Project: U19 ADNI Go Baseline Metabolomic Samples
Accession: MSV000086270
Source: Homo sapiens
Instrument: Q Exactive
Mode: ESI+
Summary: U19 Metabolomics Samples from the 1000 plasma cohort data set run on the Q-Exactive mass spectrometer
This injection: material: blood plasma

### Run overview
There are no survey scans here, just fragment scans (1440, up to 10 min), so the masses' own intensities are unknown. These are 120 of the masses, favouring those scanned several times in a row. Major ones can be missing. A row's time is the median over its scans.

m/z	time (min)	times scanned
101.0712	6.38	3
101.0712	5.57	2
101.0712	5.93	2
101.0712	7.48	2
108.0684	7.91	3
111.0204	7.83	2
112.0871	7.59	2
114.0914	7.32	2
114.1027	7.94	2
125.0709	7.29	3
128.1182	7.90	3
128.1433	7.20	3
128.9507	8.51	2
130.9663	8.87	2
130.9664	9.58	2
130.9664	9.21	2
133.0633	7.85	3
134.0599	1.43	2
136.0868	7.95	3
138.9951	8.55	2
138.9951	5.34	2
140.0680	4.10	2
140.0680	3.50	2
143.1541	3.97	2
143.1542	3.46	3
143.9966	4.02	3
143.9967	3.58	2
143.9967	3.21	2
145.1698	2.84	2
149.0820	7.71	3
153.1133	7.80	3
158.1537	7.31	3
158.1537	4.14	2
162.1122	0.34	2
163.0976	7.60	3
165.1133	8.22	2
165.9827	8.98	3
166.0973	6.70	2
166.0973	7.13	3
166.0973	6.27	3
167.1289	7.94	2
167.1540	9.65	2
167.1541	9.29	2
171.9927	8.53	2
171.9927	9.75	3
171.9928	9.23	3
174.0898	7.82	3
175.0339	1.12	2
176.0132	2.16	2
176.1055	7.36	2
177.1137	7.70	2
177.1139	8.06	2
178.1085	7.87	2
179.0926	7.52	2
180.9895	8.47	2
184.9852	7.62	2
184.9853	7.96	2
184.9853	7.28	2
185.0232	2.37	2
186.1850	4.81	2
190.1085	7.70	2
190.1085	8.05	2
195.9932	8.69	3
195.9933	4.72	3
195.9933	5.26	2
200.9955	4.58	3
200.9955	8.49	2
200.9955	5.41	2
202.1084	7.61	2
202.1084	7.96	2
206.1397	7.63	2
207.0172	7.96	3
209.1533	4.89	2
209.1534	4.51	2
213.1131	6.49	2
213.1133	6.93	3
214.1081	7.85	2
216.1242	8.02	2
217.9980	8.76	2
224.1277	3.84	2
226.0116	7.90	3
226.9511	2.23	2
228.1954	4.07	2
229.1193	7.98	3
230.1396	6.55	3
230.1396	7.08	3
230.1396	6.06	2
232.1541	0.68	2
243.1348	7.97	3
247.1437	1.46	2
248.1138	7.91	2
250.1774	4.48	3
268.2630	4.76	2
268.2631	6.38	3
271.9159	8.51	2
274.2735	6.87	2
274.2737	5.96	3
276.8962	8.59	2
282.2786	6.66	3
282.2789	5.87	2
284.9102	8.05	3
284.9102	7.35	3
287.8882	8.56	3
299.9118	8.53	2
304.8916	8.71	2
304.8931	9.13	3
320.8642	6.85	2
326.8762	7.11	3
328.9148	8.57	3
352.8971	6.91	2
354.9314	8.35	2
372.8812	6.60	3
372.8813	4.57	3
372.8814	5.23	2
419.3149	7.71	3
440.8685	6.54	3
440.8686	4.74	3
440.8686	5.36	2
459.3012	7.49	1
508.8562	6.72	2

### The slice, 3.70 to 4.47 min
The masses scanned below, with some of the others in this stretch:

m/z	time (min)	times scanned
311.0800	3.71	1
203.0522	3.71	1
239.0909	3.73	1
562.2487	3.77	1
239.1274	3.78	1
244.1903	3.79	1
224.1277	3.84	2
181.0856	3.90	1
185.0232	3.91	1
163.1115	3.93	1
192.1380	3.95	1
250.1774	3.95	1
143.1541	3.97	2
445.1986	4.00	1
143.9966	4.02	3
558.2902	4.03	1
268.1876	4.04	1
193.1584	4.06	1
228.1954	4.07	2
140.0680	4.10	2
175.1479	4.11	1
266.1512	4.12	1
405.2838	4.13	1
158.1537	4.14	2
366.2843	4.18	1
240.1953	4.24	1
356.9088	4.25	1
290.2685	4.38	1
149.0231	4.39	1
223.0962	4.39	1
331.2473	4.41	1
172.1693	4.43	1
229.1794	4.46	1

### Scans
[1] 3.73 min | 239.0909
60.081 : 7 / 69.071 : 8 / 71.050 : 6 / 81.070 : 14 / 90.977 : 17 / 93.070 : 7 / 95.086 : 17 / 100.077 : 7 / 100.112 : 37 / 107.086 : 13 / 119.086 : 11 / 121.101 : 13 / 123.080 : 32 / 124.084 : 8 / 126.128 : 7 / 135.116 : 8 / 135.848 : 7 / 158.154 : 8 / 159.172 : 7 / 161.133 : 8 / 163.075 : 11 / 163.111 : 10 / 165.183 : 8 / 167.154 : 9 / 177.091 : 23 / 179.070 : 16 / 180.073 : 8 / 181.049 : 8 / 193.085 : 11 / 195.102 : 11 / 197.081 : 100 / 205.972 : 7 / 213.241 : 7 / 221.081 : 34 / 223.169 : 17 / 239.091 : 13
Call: Likely formula C12H14O5 ([M+H]+, ion C12H15O5+).
Peak assignments: 69.071 = C5H9+ | 71.050 = C4H7O+ | 81.070 = C6H9+ | 93.070 = C7H9+ | 95.086 = C7H11+ | 107.086 = C8H11+ | 119.086 = C9H11+ | 121.101 = C9H13+ | 123.080 = C8H11O+ | 163.075 = C10H11O2+ | 177.091 = C11H13O2+ | 179.070 = C10H11O3+ | 181.049 = C9H9O4+ | 193.085 = C11H13O3+ | 195.102 = C11H15O3+ | 197.081 = C10H13O4+ | 221.081 = C12H13O4+ | 239.091 = C12H15O5+ (precursor)

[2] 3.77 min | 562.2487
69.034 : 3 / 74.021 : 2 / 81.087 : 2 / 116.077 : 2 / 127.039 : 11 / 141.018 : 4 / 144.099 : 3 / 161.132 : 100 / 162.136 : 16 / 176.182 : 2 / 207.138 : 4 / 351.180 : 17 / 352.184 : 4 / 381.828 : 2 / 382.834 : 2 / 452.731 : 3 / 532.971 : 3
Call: Likely formula C25H36O13 ([M+NH4]+, ion C25H40NO13+).
Peak assignments: 127.039 = C6H7O3+ | 141.018 = C6H5O4+ | 161.132 = C12H17+ | 351.180 = C19H27O6+

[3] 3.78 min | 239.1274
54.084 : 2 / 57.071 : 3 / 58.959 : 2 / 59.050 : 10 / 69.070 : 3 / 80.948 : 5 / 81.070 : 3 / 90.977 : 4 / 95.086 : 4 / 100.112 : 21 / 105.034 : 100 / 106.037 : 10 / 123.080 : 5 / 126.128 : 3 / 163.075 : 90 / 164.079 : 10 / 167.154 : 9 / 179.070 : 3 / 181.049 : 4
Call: Likely formula C13H18O4 ([M+H]+, ion C13H19O4+).
Structure candidates for C13H18O4 [M+H]+, most likely first: 1-(1-hydroxypropan-2-yloxy)propan-2-yl benzoate, CC(CO)OCC(C)OC(=O)c1ccccc1 0.05 | 3-(3-hydroxypropoxy)propyl benzoate, O=C(OCCCOCCCO)c1ccccc1 0.04 | 1-(2-hydroxypropoxy)propan-2-yl benzoate, CC(O)COCC(C)OC(=O)c1ccccc1 0.03 | none of these 0.88
Peak assignments: 59.050 = C3H7O+ | 95.086 = C7H11+ | 105.034 = C7H5O+ | 123.080 = C8H11O+ | 163.075 = C10H11O2+

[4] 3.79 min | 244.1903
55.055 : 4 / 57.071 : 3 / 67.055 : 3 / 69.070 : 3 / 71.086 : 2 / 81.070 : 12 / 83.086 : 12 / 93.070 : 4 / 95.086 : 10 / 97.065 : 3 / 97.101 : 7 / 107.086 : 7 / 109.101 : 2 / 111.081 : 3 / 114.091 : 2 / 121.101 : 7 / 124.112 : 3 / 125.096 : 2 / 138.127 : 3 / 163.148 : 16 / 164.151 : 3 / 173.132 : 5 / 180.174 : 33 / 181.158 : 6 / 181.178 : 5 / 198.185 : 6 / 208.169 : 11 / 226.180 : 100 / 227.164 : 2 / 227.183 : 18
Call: Likely formula C13H25NO3 ([M+H]+, ion C13H26NO3+).
Structure candidates for C13H25NO3 [M+H]+, most likely first: 13-amino-13-oxotridecanoic acid, NC(=O)CCCCCCCCCCCC(=O)O (in silico) 0.21 | none of these 0.79
Peak assignments: 81.070 = C6H9+ | 83.086 = C6H11+ | 93.070 = C7H9+ | 95.086 = C7H11+ | 97.101 = C7H13+ | 107.086 = C8H11+ | 121.101 = C9H13+ | 163.148 = C12H19+ | 173.132 = C13H17+ | 180.174 = C12H22N+ | 181.158 = C12H21O+ | 198.185 = C12H24NO+ | 208.169 = C13H22NO+ | 226.180 = C13H24NO2+

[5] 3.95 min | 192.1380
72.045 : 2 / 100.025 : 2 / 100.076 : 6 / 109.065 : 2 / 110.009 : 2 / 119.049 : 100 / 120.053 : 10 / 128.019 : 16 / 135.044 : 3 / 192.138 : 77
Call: Ion formula C12H18NO+; adduct and structure open.
Peak assignments: 100.076 = C5H10NO+ | 119.049 = C8H7O+ | 192.138 = C12H18NO+ (precursor)

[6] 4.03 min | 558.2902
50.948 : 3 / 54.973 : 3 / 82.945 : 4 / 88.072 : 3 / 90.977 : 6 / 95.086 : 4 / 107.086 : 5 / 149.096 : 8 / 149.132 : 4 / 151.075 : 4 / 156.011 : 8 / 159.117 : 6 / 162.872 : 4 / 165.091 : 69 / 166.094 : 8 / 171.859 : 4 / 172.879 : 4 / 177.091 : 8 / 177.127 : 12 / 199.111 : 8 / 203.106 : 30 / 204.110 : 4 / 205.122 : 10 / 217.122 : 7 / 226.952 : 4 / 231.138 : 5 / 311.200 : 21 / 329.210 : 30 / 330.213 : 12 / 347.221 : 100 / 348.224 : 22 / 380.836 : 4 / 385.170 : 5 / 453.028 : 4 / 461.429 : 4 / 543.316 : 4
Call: Likely formula C27H40O11 ([M+NH4]+, ion C27H44NO11+).
Peak assignments: 107.086 = C8H11+ | 149.096 = C10H13O+ | 151.075 = C9H11O2+ | 159.117 = C12H15+ | 165.091 = C10H13O2+ | 177.091 = C11H13O2+ | 177.127 = C12H17O+ | 199.111 = C14H15O+ | 203.106 = C13H15O2+ | 205.122 = C13H17O2+ | 217.122 = C14H17O2+ | 231.138 = C15H19O2+ | 347.221 = C21H31O4+ | 385.170 = C15H29O11+

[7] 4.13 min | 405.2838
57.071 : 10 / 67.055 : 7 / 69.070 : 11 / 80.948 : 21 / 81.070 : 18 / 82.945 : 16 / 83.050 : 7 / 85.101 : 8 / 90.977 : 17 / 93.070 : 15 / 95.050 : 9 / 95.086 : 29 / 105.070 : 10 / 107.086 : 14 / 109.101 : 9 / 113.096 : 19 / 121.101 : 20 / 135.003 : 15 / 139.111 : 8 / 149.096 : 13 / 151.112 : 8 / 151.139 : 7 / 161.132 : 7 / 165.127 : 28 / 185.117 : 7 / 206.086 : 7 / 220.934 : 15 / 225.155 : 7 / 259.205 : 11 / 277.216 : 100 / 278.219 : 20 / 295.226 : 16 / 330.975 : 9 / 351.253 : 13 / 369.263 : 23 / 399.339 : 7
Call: Likely formula C21H40O7 ([M+H]+, ion C21H41O7+). Likely class: Fatty Acyls.
Peak assignments: 57.071 = C4H9+ | 67.055 = C5H7+ | 69.070 = C5H9+ | 81.070 = C6H9+ | 83.050 = C5H7O+ | 85.101 = C6H13+ | 93.070 = C7H9+ | 95.050 = C6H7O+ | 95.086 = C7H11+ | 105.070 = C8H9+ | 107.086 = C8H11+ | 109.101 = C8H13+ | 113.096 = C7H13O+ | 121.101 = C9H13+ | 139.111 = C9H15O+ | 149.096 = C10H13O+ | 151.112 = C10H15O+ | 161.132 = C12H17+ | 165.127 = C11H17O+ | 185.117 = C10H17O3+ | 259.205 = C18H27O+ | 277.216 = C18H29O2+ | 295.226 = C18H31O3+ | 351.253 = C21H35O4+ | 369.263 = C21H37O5+

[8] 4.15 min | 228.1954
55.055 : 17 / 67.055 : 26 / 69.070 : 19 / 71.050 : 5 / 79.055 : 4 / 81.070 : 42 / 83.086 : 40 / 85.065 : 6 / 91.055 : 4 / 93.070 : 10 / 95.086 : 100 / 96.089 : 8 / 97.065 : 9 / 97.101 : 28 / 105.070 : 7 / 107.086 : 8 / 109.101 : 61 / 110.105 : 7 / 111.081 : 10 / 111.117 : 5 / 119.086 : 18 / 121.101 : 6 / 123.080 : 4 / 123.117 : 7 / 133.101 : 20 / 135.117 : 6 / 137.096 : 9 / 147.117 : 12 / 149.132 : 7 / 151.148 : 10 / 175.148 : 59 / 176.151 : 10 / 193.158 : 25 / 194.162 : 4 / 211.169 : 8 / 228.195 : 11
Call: Ion formula C13H26NO2+; adduct and structure open.
Peak assignments: 55.055 = C4H7+ | 67.055 = C5H7+ | 69.070 = C5H9+ | 71.050 = C4H7O+ | 79.055 = C6H7+ | 81.070 = C6H9+ | 83.086 = C6H11+ | 85.065 = C5H9O+ | 91.055 = C7H7+ | 93.070 = C7H9+ | 95.086 = C7H11+ | 97.065 = C6H9O+ | 97.101 = C7H13+ | 105.070 = C8H9+ | 107.086 = C8H11+ | 109.101 = C8H13+ | 111.081 = C7H11O+ | 111.117 = C8H15+ | 119.086 = C9H11+ | 121.101 = C9H13+ | 123.117 = C9H15+ | 133.101 = C10H13+ | 135.117 = C10H15+ | 147.117 = C11H15+ | 149.132 = C11H17+ | 151.148 = C11H19+ | 175.148 = C13H19+ | 193.158 = C13H21O+ | 211.169 = C13H23O2+ | 228.195 = C13H26NO2+ (precursor)

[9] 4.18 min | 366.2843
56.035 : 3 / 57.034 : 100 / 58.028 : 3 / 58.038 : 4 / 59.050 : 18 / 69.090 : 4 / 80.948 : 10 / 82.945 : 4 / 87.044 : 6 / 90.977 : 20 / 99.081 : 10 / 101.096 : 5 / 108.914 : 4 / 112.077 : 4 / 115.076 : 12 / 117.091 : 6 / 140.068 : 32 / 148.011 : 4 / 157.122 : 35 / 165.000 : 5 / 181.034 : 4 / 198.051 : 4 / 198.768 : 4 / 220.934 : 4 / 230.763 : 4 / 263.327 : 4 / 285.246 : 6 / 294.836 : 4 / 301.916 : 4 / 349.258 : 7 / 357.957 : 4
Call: Likely formula C18H36O6 ([M+NH4]+, ion C18H40NO6+).
Structure candidates for C18H36O6 [M+NH4]+, most likely first: C=CCOCC(C)OCC(C)OCC(C)OCC(C)OCC(C)O 0.24 | C=CCOC(C)COC(C)COC(C)COC(C)COC(C)CO 0.20 | CC1COC(C)COC(C)COC(C)COC(C)COC(C)CO1 0.06 | C=CCOCCCOCCCOCCCOCCCOCC(C)O 0.03 | none of these 0.47
Peak assignments: 57.034 = C3H5O+ | 59.050 = C3H7O+ | 87.044 = C4H7O2+ | 99.081 = C6H11O+ | 101.096 = C6H13O+ | 115.076 = C6H11O2+ | 117.091 = C6H13O2+ | 157.122 = C9H17O2+ | 349.258 = C18H37O6+

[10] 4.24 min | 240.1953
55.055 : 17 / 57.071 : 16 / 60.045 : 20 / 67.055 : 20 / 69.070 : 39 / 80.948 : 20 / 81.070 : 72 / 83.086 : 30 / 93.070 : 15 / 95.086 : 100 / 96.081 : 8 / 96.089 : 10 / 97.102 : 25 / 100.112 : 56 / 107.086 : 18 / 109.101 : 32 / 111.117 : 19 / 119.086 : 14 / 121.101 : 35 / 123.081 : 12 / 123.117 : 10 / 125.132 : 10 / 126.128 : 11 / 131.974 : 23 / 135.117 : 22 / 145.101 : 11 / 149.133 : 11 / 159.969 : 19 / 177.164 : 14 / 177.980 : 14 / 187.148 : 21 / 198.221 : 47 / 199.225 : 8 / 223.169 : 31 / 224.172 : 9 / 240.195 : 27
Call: Ion formula C14H26NO2+; adduct and structure open.
Peak assignments: 55.055 = C4H7+ | 57.071 = C4H9+ | 67.055 = C5H7+ | 69.070 = C5H9+ | 81.070 = C6H9+ | 83.086 = C6H11+ | 93.070 = C7H9+ | 95.086 = C7H11+ | 97.102 = C7H13+ | 107.086 = C8H11+ | 109.101 = C8H13+ | 111.117 = C8H15+ | 119.086 = C9H11+ | 121.101 = C9H13+ | 123.081 = C8H11O+ | 123.117 = C9H15+ | 125.132 = C9H17+ | 135.117 = C10H15+ | 145.101 = C11H13+ | 149.133 = C11H17+ | 177.164 = C13H21+ | 187.148 = C14H19+ | 223.169 = C14H23O2+ | 240.195 = C14H26NO2+ (precursor)

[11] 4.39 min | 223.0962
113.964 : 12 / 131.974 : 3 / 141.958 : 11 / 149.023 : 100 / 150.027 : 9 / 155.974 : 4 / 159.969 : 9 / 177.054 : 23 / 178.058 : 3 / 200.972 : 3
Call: Best structure, with high confidence: Diethyl phthalate, CCOC(=O)c1ccccc1C(=O)OCC (C12H14O4, [M+H]+). Likely class: Benzene and substituted derivatives.
Structure candidates for C12H14O4 [M+H]+, most likely first: Diethyl phthalate, CCOC(=O)c1ccccc1C(=O)OCC 0.93 | none of these 0.07
Peak assignments: 149.023 = C8H5O3+ | 177.054 = C10H9O3+

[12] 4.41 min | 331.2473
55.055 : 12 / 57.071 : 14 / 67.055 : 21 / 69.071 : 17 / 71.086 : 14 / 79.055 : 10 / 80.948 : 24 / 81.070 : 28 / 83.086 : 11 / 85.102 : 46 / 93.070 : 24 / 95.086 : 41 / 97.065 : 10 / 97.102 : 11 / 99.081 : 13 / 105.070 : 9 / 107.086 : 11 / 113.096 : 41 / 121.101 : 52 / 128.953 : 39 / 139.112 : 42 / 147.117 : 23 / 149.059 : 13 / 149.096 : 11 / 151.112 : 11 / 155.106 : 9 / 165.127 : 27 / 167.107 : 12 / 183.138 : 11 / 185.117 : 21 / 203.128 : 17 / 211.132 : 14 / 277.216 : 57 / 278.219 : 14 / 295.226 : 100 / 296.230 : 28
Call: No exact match. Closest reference: FA 18:1;O2 ([M+H]+ 315.2530), shifted by +15.9949 (+O). (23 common, 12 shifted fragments) Formula C18H34O5, [M+H]+. The link is tentative.
Peak assignments: 55.055 = C4H7+ | 57.071 = C4H9+ | 67.055 = C5H7+ | 69.071 = C5H9+ | 71.086 = C5H11+ | 79.055 = C6H7+ | 81.070 = C6H9+ | 83.086 = C6H11+ | 85.102 = C6H13+ | 93.070 = C7H9+ | 95.086 = C7H11+ | 97.065 = C6H9O+ | 97.102 = C7H13+ | 99.081 = C6H11O+ | 107.086 = C8H11+ | 113.096 = C7H13O+ | 121.101 = C9H13+ | 139.112 = C9H15O+ | 147.117 = C11H15+ | 149.059 = C9H9O2+ | 149.096 = C10H13O+ | 151.112 = C10H15O+ | 165.127 = C11H17O+ | 167.107 = C10H15O2+ | 183.138 = C11H19O2+ | 203.128 = C10H19O4+ | 277.216 = C18H29O2+ | 295.226 = C18H31O3+

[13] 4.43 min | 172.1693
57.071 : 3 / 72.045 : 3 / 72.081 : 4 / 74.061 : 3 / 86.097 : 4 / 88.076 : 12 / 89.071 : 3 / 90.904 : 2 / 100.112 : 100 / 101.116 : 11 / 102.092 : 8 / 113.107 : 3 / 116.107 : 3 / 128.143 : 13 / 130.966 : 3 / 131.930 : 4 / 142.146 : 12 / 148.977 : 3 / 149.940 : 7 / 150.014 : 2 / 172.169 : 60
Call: Likely formula C10H21NO ([M+H]+, ion C10H22NO+).
Structure candidates for C10H21NO [M+H]+, most likely first: N,N-Dimethyloctanamide, CCCCCCCC(=O)N(C)C 0.08 | N-pentylpentanamide, CCCCCNC(=O)CCCC 0.05 | Decanamide, CCCCCCCCCC(N)=O 0.05 | none of these 0.82
Peak assignments: 72.081 = C4H10N+ | 88.076 = C4H10NO+ | 100.112 = C6H14N+ | 102.092 = C5H12NO+ | 128.143 = C8H18N+ | 172.169 = C10H22NO+ (precursor)

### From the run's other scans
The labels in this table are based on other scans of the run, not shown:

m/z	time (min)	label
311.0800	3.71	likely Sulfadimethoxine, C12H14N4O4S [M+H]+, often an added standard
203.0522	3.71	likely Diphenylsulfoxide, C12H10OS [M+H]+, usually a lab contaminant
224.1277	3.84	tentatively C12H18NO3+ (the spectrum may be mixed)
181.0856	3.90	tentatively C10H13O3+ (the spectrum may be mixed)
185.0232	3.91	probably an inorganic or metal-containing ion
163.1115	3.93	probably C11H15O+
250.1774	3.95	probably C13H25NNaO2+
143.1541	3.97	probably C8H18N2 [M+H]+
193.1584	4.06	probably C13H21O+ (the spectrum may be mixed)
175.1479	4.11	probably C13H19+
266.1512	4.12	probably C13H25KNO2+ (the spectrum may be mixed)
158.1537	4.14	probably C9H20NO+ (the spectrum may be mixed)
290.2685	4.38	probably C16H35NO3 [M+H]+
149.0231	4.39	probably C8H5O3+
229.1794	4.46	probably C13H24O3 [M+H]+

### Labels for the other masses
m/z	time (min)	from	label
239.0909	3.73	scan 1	probably C12H14O5 [M+H]+
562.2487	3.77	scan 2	probably C25H36O13 [M+NH4]+
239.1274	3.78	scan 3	probably C13H18O4 [M+H]+
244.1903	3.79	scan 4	probably C13H25NO3 [M+H]+
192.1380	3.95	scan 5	C12H18NO+
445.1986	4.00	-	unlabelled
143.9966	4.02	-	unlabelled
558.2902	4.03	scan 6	probably C27H40O11 [M+NH4]+
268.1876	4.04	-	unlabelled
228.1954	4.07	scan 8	C13H26NO2+
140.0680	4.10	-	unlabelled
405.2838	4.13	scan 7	probably C21H40O7 [M+H]+
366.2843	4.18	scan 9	probably C18H36O6 [M+NH4]+
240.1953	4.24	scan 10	C14H26NO2+
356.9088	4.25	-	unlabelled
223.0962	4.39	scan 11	Diethyl phthalate, C12H14O4 [M+H]+, usually a lab contaminant
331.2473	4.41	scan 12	probably C18H34O5 [M+H]+
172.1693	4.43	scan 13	probably C10H21NO [M+H]+